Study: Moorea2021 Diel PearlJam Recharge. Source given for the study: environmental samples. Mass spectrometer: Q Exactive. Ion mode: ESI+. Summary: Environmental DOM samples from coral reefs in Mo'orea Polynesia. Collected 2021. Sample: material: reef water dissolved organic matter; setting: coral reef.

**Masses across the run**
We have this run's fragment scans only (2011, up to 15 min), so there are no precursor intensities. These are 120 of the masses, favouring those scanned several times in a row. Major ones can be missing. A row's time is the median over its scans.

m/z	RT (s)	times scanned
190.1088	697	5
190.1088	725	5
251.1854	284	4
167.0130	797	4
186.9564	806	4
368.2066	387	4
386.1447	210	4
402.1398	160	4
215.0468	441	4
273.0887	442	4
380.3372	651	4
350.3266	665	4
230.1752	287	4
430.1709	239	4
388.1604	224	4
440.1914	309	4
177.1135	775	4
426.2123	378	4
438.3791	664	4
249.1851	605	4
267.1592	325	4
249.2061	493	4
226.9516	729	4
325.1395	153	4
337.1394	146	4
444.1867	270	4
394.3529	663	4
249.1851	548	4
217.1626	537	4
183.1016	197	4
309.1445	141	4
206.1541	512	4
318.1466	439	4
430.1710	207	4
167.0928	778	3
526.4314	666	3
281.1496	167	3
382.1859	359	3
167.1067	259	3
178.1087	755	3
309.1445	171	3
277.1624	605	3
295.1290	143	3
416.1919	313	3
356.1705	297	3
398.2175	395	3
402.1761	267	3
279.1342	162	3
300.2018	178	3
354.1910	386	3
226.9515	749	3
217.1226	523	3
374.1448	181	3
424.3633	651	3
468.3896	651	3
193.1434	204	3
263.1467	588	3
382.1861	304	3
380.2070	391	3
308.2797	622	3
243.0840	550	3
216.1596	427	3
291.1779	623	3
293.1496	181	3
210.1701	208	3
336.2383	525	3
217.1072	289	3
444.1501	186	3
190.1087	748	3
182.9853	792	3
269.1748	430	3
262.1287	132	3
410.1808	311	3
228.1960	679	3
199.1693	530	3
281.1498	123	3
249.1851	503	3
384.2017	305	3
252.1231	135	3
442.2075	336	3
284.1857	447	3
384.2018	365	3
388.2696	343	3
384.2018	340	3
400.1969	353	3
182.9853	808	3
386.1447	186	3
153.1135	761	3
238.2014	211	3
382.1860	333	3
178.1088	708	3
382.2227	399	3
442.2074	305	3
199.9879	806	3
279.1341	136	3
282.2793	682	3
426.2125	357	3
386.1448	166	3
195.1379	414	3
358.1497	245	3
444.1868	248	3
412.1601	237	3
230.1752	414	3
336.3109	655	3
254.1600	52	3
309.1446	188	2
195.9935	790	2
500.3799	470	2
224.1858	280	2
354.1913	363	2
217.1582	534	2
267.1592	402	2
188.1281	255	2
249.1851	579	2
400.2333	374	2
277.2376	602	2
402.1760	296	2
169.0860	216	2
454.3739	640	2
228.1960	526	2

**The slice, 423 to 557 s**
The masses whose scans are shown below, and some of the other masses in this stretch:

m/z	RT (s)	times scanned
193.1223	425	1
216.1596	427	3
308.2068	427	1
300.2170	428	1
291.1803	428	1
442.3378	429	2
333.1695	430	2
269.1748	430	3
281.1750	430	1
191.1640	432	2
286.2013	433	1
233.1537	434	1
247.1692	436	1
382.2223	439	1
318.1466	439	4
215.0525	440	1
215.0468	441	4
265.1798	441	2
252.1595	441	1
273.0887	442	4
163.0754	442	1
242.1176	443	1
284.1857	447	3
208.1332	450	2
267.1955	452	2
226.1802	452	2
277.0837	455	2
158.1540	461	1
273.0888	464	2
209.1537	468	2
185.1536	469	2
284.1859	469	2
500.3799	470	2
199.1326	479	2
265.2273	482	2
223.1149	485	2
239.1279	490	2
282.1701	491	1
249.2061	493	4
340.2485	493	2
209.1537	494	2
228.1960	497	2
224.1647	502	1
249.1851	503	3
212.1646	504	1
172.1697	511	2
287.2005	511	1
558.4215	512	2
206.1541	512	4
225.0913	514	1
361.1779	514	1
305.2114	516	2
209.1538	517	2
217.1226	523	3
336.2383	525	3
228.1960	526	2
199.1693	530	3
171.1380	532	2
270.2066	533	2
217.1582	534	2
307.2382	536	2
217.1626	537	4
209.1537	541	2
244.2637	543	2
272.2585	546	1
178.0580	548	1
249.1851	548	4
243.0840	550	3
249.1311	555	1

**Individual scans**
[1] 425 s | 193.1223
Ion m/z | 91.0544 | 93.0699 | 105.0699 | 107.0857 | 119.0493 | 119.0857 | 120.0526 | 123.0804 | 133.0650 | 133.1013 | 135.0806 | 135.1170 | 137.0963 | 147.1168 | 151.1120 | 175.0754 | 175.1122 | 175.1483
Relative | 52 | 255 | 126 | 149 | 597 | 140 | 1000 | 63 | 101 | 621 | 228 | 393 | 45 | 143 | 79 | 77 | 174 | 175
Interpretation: Composition C12H17O2+; not identified further.
Peaks:
m/z 91.0544 C7H7+ loss of C5H10O2
m/z 93.0699 C7H9+ loss of C5H8O2
m/z 105.0699 C8H9+ loss of C4H8O2
m/z 107.0857 C8H11+ loss of C4H6O2
m/z 119.0493 C8H7O+ loss of C4H10O
m/z 119.0857 C9H11+ loss of C3H6O2
m/z 123.0804 C8H11O+ loss of C4H6O
m/z 133.0650 C9H9O+ loss of C3H8O
m/z 133.1013 C10H13+ loss of C2H4O2
m/z 135.0806 C9H11O+ loss of C3H6O
m/z 135.1170 C10H15+ loss of C2H2O2
m/z 137.0963 C9H13O+ loss of C3H4O
m/z 147.1168 C11H15+ loss of CH2O2
m/z 151.1120 C10H15O+ loss of C2H2O
m/z 175.1122 C12H15O+ loss of H2O

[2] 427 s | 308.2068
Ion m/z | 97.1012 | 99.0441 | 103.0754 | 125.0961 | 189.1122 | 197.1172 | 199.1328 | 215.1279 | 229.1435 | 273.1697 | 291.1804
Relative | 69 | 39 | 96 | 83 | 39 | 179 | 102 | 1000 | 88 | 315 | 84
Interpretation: C14H30NO6+; most likely C14H26O6 as [M+NH4]+. No structure assigned. Class: Hydroxy acids and derivatives.
Peaks:
m/z 97.1012 C7H13+
m/z 103.0754 C5H11O2+
m/z 125.0961 C8H13O+
m/z 197.1172 C11H17O3+
m/z 199.1328 C11H19O3+
m/z 215.1279 C11H19O4+
m/z 229.1435 C12H21O4+
m/z 273.1697 C14H25O5+ loss of H2O + NH3
m/z 291.1804 C14H27O6+ loss of NH3
Possible structures for C14H26O6 [M+NH4]+ (probability):
0.13 COCCOCCOC(=O)CCCCCCCC(=O)O (in silico)
0.87 something else

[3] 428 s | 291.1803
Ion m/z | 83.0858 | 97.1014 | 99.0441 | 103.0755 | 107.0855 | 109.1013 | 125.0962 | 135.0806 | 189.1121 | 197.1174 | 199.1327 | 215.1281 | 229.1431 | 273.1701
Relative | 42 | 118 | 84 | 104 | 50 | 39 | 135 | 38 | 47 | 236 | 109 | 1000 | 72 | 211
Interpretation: Comes out with scan 2, and together they fit one molecule, C14H26O6, as [M+NH4]+ there and [M+H]+ here. The ion is then C14H27O6+.
Peaks:
m/z 83.0858 C6H11+
m/z 97.1014 C7H13+ loss of C7H14O6
m/z 99.0441 C5H7O2+ loss of C9H20O4
m/z 103.0755 C5H11O2+ loss of C9H16O4
m/z 107.0855 C8H11+
m/z 125.0962 C8H13O+ loss of C6H14O5
m/z 189.1121 C9H17O4+ loss of C5H10O2
m/z 197.1174 C11H17O3+
m/z 199.1327 C11H19O3+ loss of C3H8O3
m/z 215.1281 C11H19O4+ loss of C3H8O2
m/z 229.1431 C12H21O4+ loss of C2H6O2
m/z 273.1701 C14H25O5+ loss of H2O
Possible structures for C14H26O6 [M+H]+ (probability):
0.10 O=C(CCCCCCCC(=O)OCCCO)OCCO (in silico)
0.05 COCCOCCOC(=O)CCCCCCCC(=O)O (in silico)
0.85 something else

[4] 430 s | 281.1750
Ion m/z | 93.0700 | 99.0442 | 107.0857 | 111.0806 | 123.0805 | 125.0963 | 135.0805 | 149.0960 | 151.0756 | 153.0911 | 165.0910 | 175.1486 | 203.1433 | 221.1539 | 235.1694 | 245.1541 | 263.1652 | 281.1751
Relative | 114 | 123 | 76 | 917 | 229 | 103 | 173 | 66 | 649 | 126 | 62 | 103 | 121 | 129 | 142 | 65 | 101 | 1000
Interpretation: Composition C16H25O4+; not identified further.
Peaks:
m/z 93.0700 C7H9+ loss of C9H16O4
m/z 99.0442 C5H7O2+ loss of C11H18O2
m/z 107.0857 C8H11+ loss of C8H14O4
m/z 111.0806 C7H11O+ loss of C9H14O3
m/z 123.0805 C8H11O+ loss of C8H14O3
m/z 125.0963 C8H13O+ loss of C8H12O3
m/z 135.0805 C9H11O+ loss of C7H14O3
m/z 149.0960 C10H13O+ loss of C6H12O3
m/z 151.0756 C9H11O2+ loss of C7H14O2
m/z 153.0911 C9H13O2+ loss of C7H12O2
m/z 165.0910 C10H13O2+ loss of C6H12O2
m/z 175.1486 C13H19+ loss of C3H6O4
m/z 203.1433 C14H19O+ loss of C2H6O3
m/z 221.1539 C14H21O2+ loss of C2H4O2
m/z 235.1694 C15H23O2+ loss of CH2O2
m/z 245.1541 C16H21O2+ loss of 2 H2O
m/z 263.1652 C16H23O3+ loss of H2O
m/z 281.1751 precursor

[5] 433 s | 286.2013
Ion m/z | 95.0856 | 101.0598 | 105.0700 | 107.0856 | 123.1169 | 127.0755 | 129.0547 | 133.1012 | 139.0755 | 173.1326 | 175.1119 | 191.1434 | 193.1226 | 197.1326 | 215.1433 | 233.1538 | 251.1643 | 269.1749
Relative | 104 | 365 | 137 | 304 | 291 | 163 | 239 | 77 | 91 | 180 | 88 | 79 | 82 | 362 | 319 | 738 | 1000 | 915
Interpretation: C15H28NO4+; most likely C15H24O4 as [M+NH4]+. No structure assigned.
Peaks:
m/z 95.0856 C7H11+ loss of C8H17NO4
m/z 101.0598 C5H9O2+ loss of C10H19NO2
m/z 105.0700 C8H9+
m/z 107.0856 C8H11+ loss of C7H17NO4
m/z 123.1169 C9H15+ loss of C6H13NO4
m/z 127.0755 C7H11O2+ loss of C8H17NO2
m/z 129.0547 C6H9O3+ loss of C9H19NO
m/z 133.1012 C10H13+
m/z 139.0755 C8H11O2+ loss of C7H17NO2
m/z 173.1326 C13H17+
m/z 175.1119 C12H15O+
m/z 191.1434 C13H19O+
m/z 193.1226 C12H17O2+
m/z 197.1326 C15H17+
m/z 215.1433 C15H19O+
m/z 233.1538 C15H21O2+ loss of 2 H2O + NH3
m/z 251.1643 C15H23O3+ loss of H2O + NH3
m/z 269.1749 C15H25O4+ loss of NH3

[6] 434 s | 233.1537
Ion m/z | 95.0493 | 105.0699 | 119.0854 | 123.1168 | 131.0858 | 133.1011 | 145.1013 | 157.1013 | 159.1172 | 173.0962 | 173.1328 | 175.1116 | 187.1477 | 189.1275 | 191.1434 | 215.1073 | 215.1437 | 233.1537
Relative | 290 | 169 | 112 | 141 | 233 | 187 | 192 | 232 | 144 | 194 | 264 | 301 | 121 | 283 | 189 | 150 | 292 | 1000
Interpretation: Comes out with scan 5, and the two masses fit one molecule, C15H24O4, as [M+NH4]+ there and [M+H-2H2O]+ here. So this ion is probably C15H21O2+.
Peaks:
m/z 95.0493 C6H7O+ loss of C9H14O
m/z 105.0699 C8H9+ loss of C7H12O2
m/z 119.0854 C9H11+ loss of C6H10O2
m/z 123.1168 C9H15+ loss of C6H6O2
m/z 131.0858 C10H11+ loss of C5H10O2
m/z 133.1011 C10H13+ loss of C5H8O2
m/z 145.1013 C11H13+ loss of C4H8O2
m/z 157.1013 C12H13+ loss of C3H8O2
m/z 159.1172 C12H15+ loss of C3H6O2
m/z 173.0962 C12H13O+ loss of C3H8O
m/z 173.1328 C13H17+ loss of C2H4O2
m/z 175.1116 C12H15O+ loss of C3H6O
m/z 187.1477 C14H19+ loss of CH2O2
m/z 189.1275 C13H17O+ loss of C2H4O
m/z 191.1434 C13H19O+ loss of C2H2O
m/z 215.1437 C15H19O+ loss of H2O
m/z 233.1537 precursor

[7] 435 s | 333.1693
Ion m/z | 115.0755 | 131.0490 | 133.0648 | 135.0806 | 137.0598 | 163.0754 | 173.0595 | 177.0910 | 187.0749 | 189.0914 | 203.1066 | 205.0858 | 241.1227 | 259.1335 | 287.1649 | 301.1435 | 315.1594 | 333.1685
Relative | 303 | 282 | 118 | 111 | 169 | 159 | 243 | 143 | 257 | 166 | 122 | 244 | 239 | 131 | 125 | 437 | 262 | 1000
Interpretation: Composition C19H25O5+; not identified further.
Peaks:
m/z 115.0755 C6H11O2+
m/z 131.0490 C9H7O+
m/z 133.0648 C9H9O+
m/z 135.0806 C9H11O+ loss of C10H14O4
m/z 137.0598 C8H9O2+ loss of C11H16O3
m/z 163.0754 C10H11O2+ loss of C9H14O3
m/z 173.0595 C11H9O2+ loss of C8H16O3
m/z 177.0910 C11H13O2+ loss of C8H12O3
m/z 187.0749 C12H11O2+ loss of C7H14O3
m/z 189.0914 C12H13O2+ loss of C7H12O3
m/z 203.1066 C13H15O2+ loss of C6H10O3
m/z 205.0858 C12H13O3+ loss of C7H12O2
m/z 241.1227 C16H17O2+ loss of C3H8O3
m/z 259.1335 C16H19O3+ loss of C3H6O2
m/z 287.1649 C18H23O3+ loss of CH2O2
m/z 301.1435 C18H21O4+ loss of CH4O
m/z 315.1594 C19H23O4+ loss of H2O
m/z 333.1685 precursor

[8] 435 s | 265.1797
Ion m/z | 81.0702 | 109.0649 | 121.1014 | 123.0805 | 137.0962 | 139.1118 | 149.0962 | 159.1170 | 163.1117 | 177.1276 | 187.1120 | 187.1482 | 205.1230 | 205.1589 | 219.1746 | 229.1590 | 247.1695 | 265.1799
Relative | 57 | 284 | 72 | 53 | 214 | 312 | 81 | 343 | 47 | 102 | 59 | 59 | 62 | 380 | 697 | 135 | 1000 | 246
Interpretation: C16H25O3+; most likely C16H24O3 as [M+H]+. No structure assigned.
Peaks:
m/z 81.0702 C6H9+ loss of C10H16O3
m/z 109.0649 C7H9O+ loss of C9H16O2
m/z 121.1014 C9H13+ loss of C7H12O3
m/z 123.0805 C8H11O+ loss of C8H14O2
m/z 137.0962 C9H13O+ loss of C7H12O2
m/z 139.1118 C9H15O+ loss of C7H10O2
m/z 149.0962 C10H13O+ loss of C6H12O2
m/z 159.1170 C12H15+ loss of C4H10O3
m/z 163.1117 C11H15O+ loss of C5H10O2
m/z 177.1276 C12H17O+ loss of C4H8O2
m/z 187.1120 C13H15O+
m/z 187.1482 C14H19+ loss of C2H6O3
m/z 205.1230 C13H17O2+ loss of C3H8O
m/z 205.1589 C14H21O+ loss of C2H4O2
m/z 219.1746 C15H23O+ loss of CH2O2
m/z 229.1590 C16H21O+ loss of 2 H2O
m/z 247.1695 C16H23O2+ loss of H2O
m/z 265.1799 precursor

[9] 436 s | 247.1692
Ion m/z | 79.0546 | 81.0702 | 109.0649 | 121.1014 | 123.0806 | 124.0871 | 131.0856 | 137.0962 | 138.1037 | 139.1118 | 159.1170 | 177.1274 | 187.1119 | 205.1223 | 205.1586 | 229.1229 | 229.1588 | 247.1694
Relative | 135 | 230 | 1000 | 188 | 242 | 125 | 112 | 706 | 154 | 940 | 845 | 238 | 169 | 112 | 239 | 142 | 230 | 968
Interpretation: Appears at about the same time as scan 8, and together they fit one molecule, C16H24O3, as [M+H]+ there and [M+H-H2O]+ here. The ion is then C16H23O2+.
Peaks:
m/z 79.0546 C6H7+ loss of C10H16O2
m/z 81.0702 C6H9+ loss of C10H14O2
m/z 109.0649 C7H9O+ loss of C9H14O
m/z 121.1014 C9H13+ loss of C7H10O2
m/z 123.0806 C8H11O+ loss of C8H12O
m/z 131.0856 C10H11+ loss of C6H12O2
m/z 137.0962 C9H13O+ loss of C7H10O
m/z 139.1118 C9H15O+ loss of C7H8O
m/z 159.1170 C12H15+ loss of C4H8O2
m/z 177.1274 C12H17O+ loss of C4H6O
m/z 187.1119 C13H15O+ loss of C3H8O
m/z 205.1223 C13H17O2+ loss of C3H6
m/z 205.1586 C14H21O+ loss of C2H2O
m/z 229.1588 C16H21O+ loss of H2O
m/z 247.1694 precursor

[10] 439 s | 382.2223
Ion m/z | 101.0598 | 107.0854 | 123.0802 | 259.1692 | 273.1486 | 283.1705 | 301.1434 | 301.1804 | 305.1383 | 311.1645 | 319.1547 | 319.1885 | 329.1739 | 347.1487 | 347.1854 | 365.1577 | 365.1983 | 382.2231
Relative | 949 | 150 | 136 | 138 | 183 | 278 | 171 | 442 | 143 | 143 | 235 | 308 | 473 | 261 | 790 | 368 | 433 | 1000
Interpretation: C20H32NO6+; most likely C20H28O6 as [M+NH4]+. No structure assigned.
Peaks:
m/z 101.0598 C5H9O2+
m/z 107.0854 C8H11+
m/z 123.0802 C8H11O+
m/z 259.1692 C17H23O2+ loss of C3H9NO4
m/z 273.1486 C17H21O3+
m/z 283.1705 C19H23O2+
m/z 301.1434 C18H21O4+
m/z 301.1804 C19H25O3+
m/z 305.1383 C17H21O5+
m/z 311.1645 C20H23O3+
m/z 319.1547 C18H23O5+
m/z 347.1854 C20H27O5+ loss of H2O + NH3
m/z 382.2231 precursor

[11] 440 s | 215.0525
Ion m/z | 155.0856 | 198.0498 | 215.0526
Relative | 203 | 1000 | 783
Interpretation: Best ion formula, uncertain: C13H11OS+.
Peaks:
m/z 155.0856 C12H11+ loss of COS
m/z 198.0498 C13H10S+•
m/z 215.0526 precursor
Possible structures for C13H10OS [M+H]+ (probability):
0.22 9H-thioxanthene 10-oxide, O=S1c2ccccc2Cc2ccccc21
0.04 1-methyldibenzothiophene 5-oxide, Cc1cccc2c1-c1ccccc1S2=O
0.74 something else

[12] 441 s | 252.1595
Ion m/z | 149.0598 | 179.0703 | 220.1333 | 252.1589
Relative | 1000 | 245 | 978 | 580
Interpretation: C14H22NO3+; most likely C14H21NO3 as [M+H]+. No structure assigned. Class: Benzene and substituted derivatives.
Peaks:
m/z 149.0598 C9H9O2+ loss of C5H13NO
m/z 179.0703 C10H11O3+ loss of C4H11N
m/z 220.1333 C13H18NO2+ loss of CH4O
m/z 252.1589 precursor
Possible structures for C14H21NO3 [M+H]+ (probability):
0.14 CCN(CC)C(=O)c1cccc(C(OC)OC)c1 (in silico)
0.04 N,N-diethyl-4-methoxy-3-(methoxymethyl)benzamide, CCN(CC)C(=O)c1ccc(OC)c(COC)c1
0.82 something else

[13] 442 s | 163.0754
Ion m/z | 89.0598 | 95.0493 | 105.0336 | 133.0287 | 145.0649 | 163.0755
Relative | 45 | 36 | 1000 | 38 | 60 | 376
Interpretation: Composition C10H11O2+; not identified further. A better scan would help confirm this.
Peaks:
m/z 105.0336 C7H5O+ loss of C3H6O
m/z 145.0649 C10H9O+ loss of H2O
m/z 163.0755 precursor

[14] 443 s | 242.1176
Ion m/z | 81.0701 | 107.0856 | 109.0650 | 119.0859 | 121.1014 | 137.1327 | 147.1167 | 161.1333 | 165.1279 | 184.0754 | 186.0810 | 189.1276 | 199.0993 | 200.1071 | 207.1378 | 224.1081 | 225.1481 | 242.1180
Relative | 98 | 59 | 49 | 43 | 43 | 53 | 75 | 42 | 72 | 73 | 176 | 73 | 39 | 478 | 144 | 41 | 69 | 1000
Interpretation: Composition C15H16NO2+; not identified further.
Peaks:
m/z 81.0701 C6H9+ loss of C9H7NO2
m/z 107.0856 C8H11+ loss of C7H5NO2
m/z 109.0650 C7H9O+ loss of C8H7NO
m/z 119.0859 C9H11+ loss of C6H5NO2
m/z 121.1014 C9H13+ loss of C6H3NO2
m/z 184.0754 C12H10NO+ loss of C3H6O
m/z 200.1071 C13H14NO+ loss of C2H2O
m/z 224.1081 C15H14NO+ loss of H2O
m/z 242.1180 precursor

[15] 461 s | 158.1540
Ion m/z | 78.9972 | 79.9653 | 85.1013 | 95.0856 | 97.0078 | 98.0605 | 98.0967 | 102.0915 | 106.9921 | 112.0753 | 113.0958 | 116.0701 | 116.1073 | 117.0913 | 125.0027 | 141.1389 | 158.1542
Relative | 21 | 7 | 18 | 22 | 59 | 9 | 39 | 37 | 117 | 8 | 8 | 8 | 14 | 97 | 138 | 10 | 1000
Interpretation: Best ion formula, uncertain: C9H20NO+. This spectrum alone may not be enough to confirm it.

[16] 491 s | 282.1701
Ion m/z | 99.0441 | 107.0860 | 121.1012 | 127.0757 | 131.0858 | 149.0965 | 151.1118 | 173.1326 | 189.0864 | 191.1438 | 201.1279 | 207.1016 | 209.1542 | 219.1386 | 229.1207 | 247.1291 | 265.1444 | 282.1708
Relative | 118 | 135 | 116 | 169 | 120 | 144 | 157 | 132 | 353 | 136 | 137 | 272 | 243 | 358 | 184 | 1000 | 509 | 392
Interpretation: C15H24NO4+; most likely C15H20O4 as [M+NH4]+. No structure assigned.
Peaks:
m/z 99.0441 C5H7O2+ loss of C10H17NO2
m/z 107.0860 C8H11+ loss of C7H13NO4
m/z 121.1012 C9H13+ loss of C6H11NO4
m/z 127.0757 C7H11O2+ loss of C8H13NO2
m/z 131.0858 C10H11+ loss of C5H13NO4
m/z 149.0965 C10H13O+ loss of C5H11NO3
m/z 151.1118 C10H15O+ loss of C5H9NO3
m/z 173.1326 C13H17+ loss of C2H7NO4
m/z 191.1438 C13H19O+ loss of C2H5NO3
m/z 201.1279 C14H17O+
m/z 207.1016 C12H15O3+ loss of C3H9NO
m/z 209.1542 C13H21O2+ loss of C2H3NO2
m/z 219.1386 C14H19O2+ loss of CH5NO2
m/z 265.1444 C15H21O4+ loss of NH3
m/z 282.1708 precursor

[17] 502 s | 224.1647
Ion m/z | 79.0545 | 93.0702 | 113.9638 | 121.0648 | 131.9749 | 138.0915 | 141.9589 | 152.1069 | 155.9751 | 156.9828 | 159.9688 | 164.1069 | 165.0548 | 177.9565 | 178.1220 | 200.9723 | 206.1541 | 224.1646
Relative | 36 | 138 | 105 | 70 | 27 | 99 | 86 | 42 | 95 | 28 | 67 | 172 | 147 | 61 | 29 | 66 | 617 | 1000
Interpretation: C13H22NO2+; most likely C13H21NO2 as [M+H]+. No structure assigned.
Peaks:
m/z 79.0545 C6H7+ loss of C7H15NO2
m/z 93.0702 C7H9+ loss of C6H13NO2
m/z 121.0648 C8H9O+ loss of C5H13NO
m/z 138.0915 C8H12NO+ loss of C5H10O
m/z 152.1069 C9H14NO+ loss of C4H8O
m/z 164.1069 C10H14NO+ loss of C3H8O
m/z 178.1220 C11H16NO+ loss of C2H6O
m/z 206.1541 C13H20NO+ loss of H2O
m/z 224.1646 precursor

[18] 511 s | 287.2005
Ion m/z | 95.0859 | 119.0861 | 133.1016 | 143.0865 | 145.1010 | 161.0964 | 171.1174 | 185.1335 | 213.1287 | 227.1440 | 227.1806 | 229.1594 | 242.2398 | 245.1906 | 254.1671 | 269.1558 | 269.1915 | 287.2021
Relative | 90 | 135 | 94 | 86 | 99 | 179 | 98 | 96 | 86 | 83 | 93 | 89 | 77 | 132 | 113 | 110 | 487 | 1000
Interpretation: Composition C19H27O2+; not identified further.
Peaks:
m/z 95.0859 C7H11+ loss of C12H16O2
m/z 119.0861 C9H11+ loss of C10H16O2
m/z 133.1016 C10H13+ loss of C9H14O2
m/z 143.0865 C11H11+ loss of C8H16O2
m/z 145.1010 C11H13+ loss of C8H14O2
m/z 161.0964 C11H13O+ loss of C8H14O
m/z 171.1174 C13H15+ loss of C6H12O2
m/z 185.1335 C14H17+ loss of C5H10O2
m/z 227.1440 C16H19O+ loss of C3H8O
m/z 227.1806 C17H23+ loss of C2H4O2
m/z 229.1594 C16H21O+ loss of C3H6O
m/z 245.1906 C17H25O+ loss of C2H2O
m/z 254.1671 C18H22O+•
m/z 287.2021 precursor

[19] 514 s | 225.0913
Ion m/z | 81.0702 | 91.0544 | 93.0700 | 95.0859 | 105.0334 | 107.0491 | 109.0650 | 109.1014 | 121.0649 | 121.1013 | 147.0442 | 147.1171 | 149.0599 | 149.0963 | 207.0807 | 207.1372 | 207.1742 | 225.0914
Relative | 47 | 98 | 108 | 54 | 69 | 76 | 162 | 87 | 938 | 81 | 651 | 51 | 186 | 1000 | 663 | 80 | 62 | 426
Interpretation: Composition C15H13O2+; not identified further.
Peaks:
m/z 91.0544 C7H7+ loss of C8H6O2
m/z 93.0700 C7H9+ loss of C8H4O2
m/z 105.0334 C7H5O+ loss of C8H8O
m/z 107.0491 C7H7O+ loss of C8H6O
m/z 109.0650 C7H9O+ loss of C8H4O
m/z 121.0649 C8H9O+ loss of C7H4O
m/z 147.0442 C9H7O2+ loss of C6H6
m/z 149.0599 C9H9O2+ loss of C6H4
m/z 207.0807 C15H11O+ loss of H2O
m/z 225.0914 precursor

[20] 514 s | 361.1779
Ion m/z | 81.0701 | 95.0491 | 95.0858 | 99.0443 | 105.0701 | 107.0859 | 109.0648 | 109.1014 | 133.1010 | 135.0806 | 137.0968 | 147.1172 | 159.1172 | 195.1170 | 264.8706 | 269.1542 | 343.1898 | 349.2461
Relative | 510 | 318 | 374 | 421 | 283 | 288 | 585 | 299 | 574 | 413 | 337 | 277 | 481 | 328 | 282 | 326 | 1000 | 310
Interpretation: C19H30KO4+; most likely C19H30O4 as [M+K]+. No structure assigned. Another ion of the same compound would help confirm this.
Peaks:
m/z 81.0701 C6H9+
m/z 95.0491 C6H7O+
m/z 95.0858 C7H11+
m/z 99.0443 C5H7O2+
m/z 105.0701 C8H9+
m/z 107.0859 C8H11+
m/z 109.0648 C7H9O+
m/z 109.1014 C8H13+
m/z 133.1010 C10H13+
m/z 135.0806 C9H11O+
m/z 137.0968 C9H13O+
m/z 147.1172 C11H15+
m/z 159.1172 C12H15+
m/z 195.1170 C15H15+

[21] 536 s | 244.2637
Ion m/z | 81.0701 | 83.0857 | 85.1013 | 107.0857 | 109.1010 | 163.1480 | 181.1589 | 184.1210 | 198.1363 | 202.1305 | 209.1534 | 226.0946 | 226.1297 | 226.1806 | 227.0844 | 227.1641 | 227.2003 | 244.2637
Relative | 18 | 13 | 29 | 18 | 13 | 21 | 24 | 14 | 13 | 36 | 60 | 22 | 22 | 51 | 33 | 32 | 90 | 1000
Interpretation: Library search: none. No formula scored well. By mass alone: 85.1013 C6H13+.

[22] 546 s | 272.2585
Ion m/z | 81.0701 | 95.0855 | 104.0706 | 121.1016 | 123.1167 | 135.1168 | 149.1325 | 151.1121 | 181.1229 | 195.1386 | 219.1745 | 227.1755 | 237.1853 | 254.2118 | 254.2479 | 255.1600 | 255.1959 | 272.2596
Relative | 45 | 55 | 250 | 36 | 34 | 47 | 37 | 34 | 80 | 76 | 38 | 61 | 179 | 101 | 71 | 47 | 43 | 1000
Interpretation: C16H34NO2+; most likely C16H33NO2 as [M+H]+. No structure assigned.
Peaks:
m/z 81.0701 C6H9+
m/z 95.0855 C7H11+
m/z 104.0706 C4H10NO2+ loss of C12H24
m/z 121.1016 C9H13+
m/z 123.1167 C9H15+
m/z 135.1168 C10H15+
m/z 149.1325 C11H17+
m/z 254.2479 C16H32NO+ loss of H2O
m/z 272.2596 precursor

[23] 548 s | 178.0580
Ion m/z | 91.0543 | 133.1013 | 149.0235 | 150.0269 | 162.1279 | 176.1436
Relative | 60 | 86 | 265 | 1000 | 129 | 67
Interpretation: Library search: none. No formula scored well. Losses from the precursor: C2H4 to 150.0269.

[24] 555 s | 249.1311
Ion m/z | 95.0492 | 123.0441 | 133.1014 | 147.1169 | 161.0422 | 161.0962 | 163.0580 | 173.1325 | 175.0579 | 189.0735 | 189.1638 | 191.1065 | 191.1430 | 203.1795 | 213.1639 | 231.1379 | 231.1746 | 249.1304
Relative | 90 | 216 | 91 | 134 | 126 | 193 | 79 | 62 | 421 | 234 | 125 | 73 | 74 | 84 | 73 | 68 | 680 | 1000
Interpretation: Composition C15H21OS+; not identified further.
Peaks:
m/z 95.0492 C6H7O+ loss of C9H14S
m/z 133.1014 C10H13+ loss of C5H8OS
m/z 147.1169 C11H15+ loss of C4H6OS
m/z 161.0422 C10H9S+ loss of C5H12O
m/z 161.0962 C11H13O+ loss of C4H8S
m/z 163.0580 C10H11S+ loss of C5H10O
m/z 173.1325 C13H17+ loss of C2H4OS
m/z 175.0579 C11H11S+ loss of C4H10O
m/z 189.0735 C12H13S+ loss of C3H8O
m/z 189.1638 C14H21+ loss of COS
m/z 191.1430 C13H19O+ loss of C2H2S
m/z 249.1304 precursor

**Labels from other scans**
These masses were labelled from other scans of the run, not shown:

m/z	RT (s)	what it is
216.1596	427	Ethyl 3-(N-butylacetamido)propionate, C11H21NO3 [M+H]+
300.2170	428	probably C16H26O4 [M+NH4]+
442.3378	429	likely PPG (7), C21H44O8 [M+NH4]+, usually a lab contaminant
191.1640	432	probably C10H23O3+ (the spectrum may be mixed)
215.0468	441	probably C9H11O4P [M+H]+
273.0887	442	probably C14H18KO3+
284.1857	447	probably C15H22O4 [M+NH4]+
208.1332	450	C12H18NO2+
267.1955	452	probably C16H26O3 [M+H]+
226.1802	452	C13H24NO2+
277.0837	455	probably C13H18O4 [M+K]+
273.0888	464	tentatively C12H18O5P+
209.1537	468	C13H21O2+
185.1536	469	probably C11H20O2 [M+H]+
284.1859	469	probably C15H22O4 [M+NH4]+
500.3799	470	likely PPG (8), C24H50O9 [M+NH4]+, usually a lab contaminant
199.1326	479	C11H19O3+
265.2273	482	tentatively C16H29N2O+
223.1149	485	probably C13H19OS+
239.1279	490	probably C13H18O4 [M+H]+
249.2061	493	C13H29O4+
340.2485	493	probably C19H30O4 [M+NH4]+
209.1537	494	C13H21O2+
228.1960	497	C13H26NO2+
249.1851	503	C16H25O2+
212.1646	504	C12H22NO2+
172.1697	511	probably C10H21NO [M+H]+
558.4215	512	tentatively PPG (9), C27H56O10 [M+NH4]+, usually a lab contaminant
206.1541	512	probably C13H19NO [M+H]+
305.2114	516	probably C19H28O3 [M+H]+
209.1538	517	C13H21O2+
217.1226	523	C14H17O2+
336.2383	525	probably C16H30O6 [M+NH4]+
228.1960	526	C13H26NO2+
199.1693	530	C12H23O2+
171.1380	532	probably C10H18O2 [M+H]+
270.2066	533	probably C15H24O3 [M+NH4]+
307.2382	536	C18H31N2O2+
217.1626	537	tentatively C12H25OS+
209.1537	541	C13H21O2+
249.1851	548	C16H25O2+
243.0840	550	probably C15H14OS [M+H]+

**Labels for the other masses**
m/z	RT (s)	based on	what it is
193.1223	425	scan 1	C12H17O2+
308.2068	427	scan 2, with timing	probably [M+NH4]+ of the molecule that gives 291.1803 (C14H26O6)
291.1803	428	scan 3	probably C14H26O6 [M+H]+
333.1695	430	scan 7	C19H25O5+
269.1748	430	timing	probably [M+H]+ of the molecule that gives 286.2013 (C15H24O4)
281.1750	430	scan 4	C16H25O4+
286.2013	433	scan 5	probably C15H24O4 [M+NH4]+
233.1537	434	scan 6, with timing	probably [M+H-2H2O]+ of the molecule that gives 286.2013 (C15H24O4)
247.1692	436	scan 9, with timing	probably [M+H-H2O]+ of the molecule that gives 265.1798 (C16H24O3)
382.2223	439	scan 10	probably C20H28O6 [M+NH4]+
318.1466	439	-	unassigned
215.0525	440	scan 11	tentatively C13H11OS+
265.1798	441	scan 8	probably C16H24O3 [M+H]+
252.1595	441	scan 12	probably C14H21NO3 [M+H]+
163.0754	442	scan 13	probably C10H11O2+
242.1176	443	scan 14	C15H16NO2+
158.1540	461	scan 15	tentatively C9H20NO+
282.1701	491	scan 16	probably C15H20O4 [M+NH4]+
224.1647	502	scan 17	probably C13H21NO2 [M+H]+
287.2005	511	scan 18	C19H27O2+
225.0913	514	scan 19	C15H13O2+
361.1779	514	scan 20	probably C19H30O4 [M+K]+
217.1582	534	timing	probably [M+H-2H2O]+ of the molecule that gives 270.2066 (C15H24O3)
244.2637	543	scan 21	unassigned
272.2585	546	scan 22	probably C16H33NO2 [M+H]+
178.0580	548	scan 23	unassigned
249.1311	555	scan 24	C15H21OS+

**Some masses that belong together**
- At 428 s, 2 masses probably come from one molecule, C14H26O6: 291.1803 [M+H]+ and 308.2068 [M+NH4]+.
- At 433 s, 3 masses probably come from one molecule, C15H24O4: 286.2013 [M+NH4]+, 269.1748 [M+H]+ and 233.1537 [M+H-2H2O]+.
- At 441 s, 2 masses probably come from one molecule, C16H24O3: 265.1798 [M+H]+ and 247.1692 [M+H-H2O]+.
- At 533 s, 2 masses probably come from one molecule, C15H24O3: 270.2066 [M+NH4]+ and 217.1582 [M+H-2H2O]+.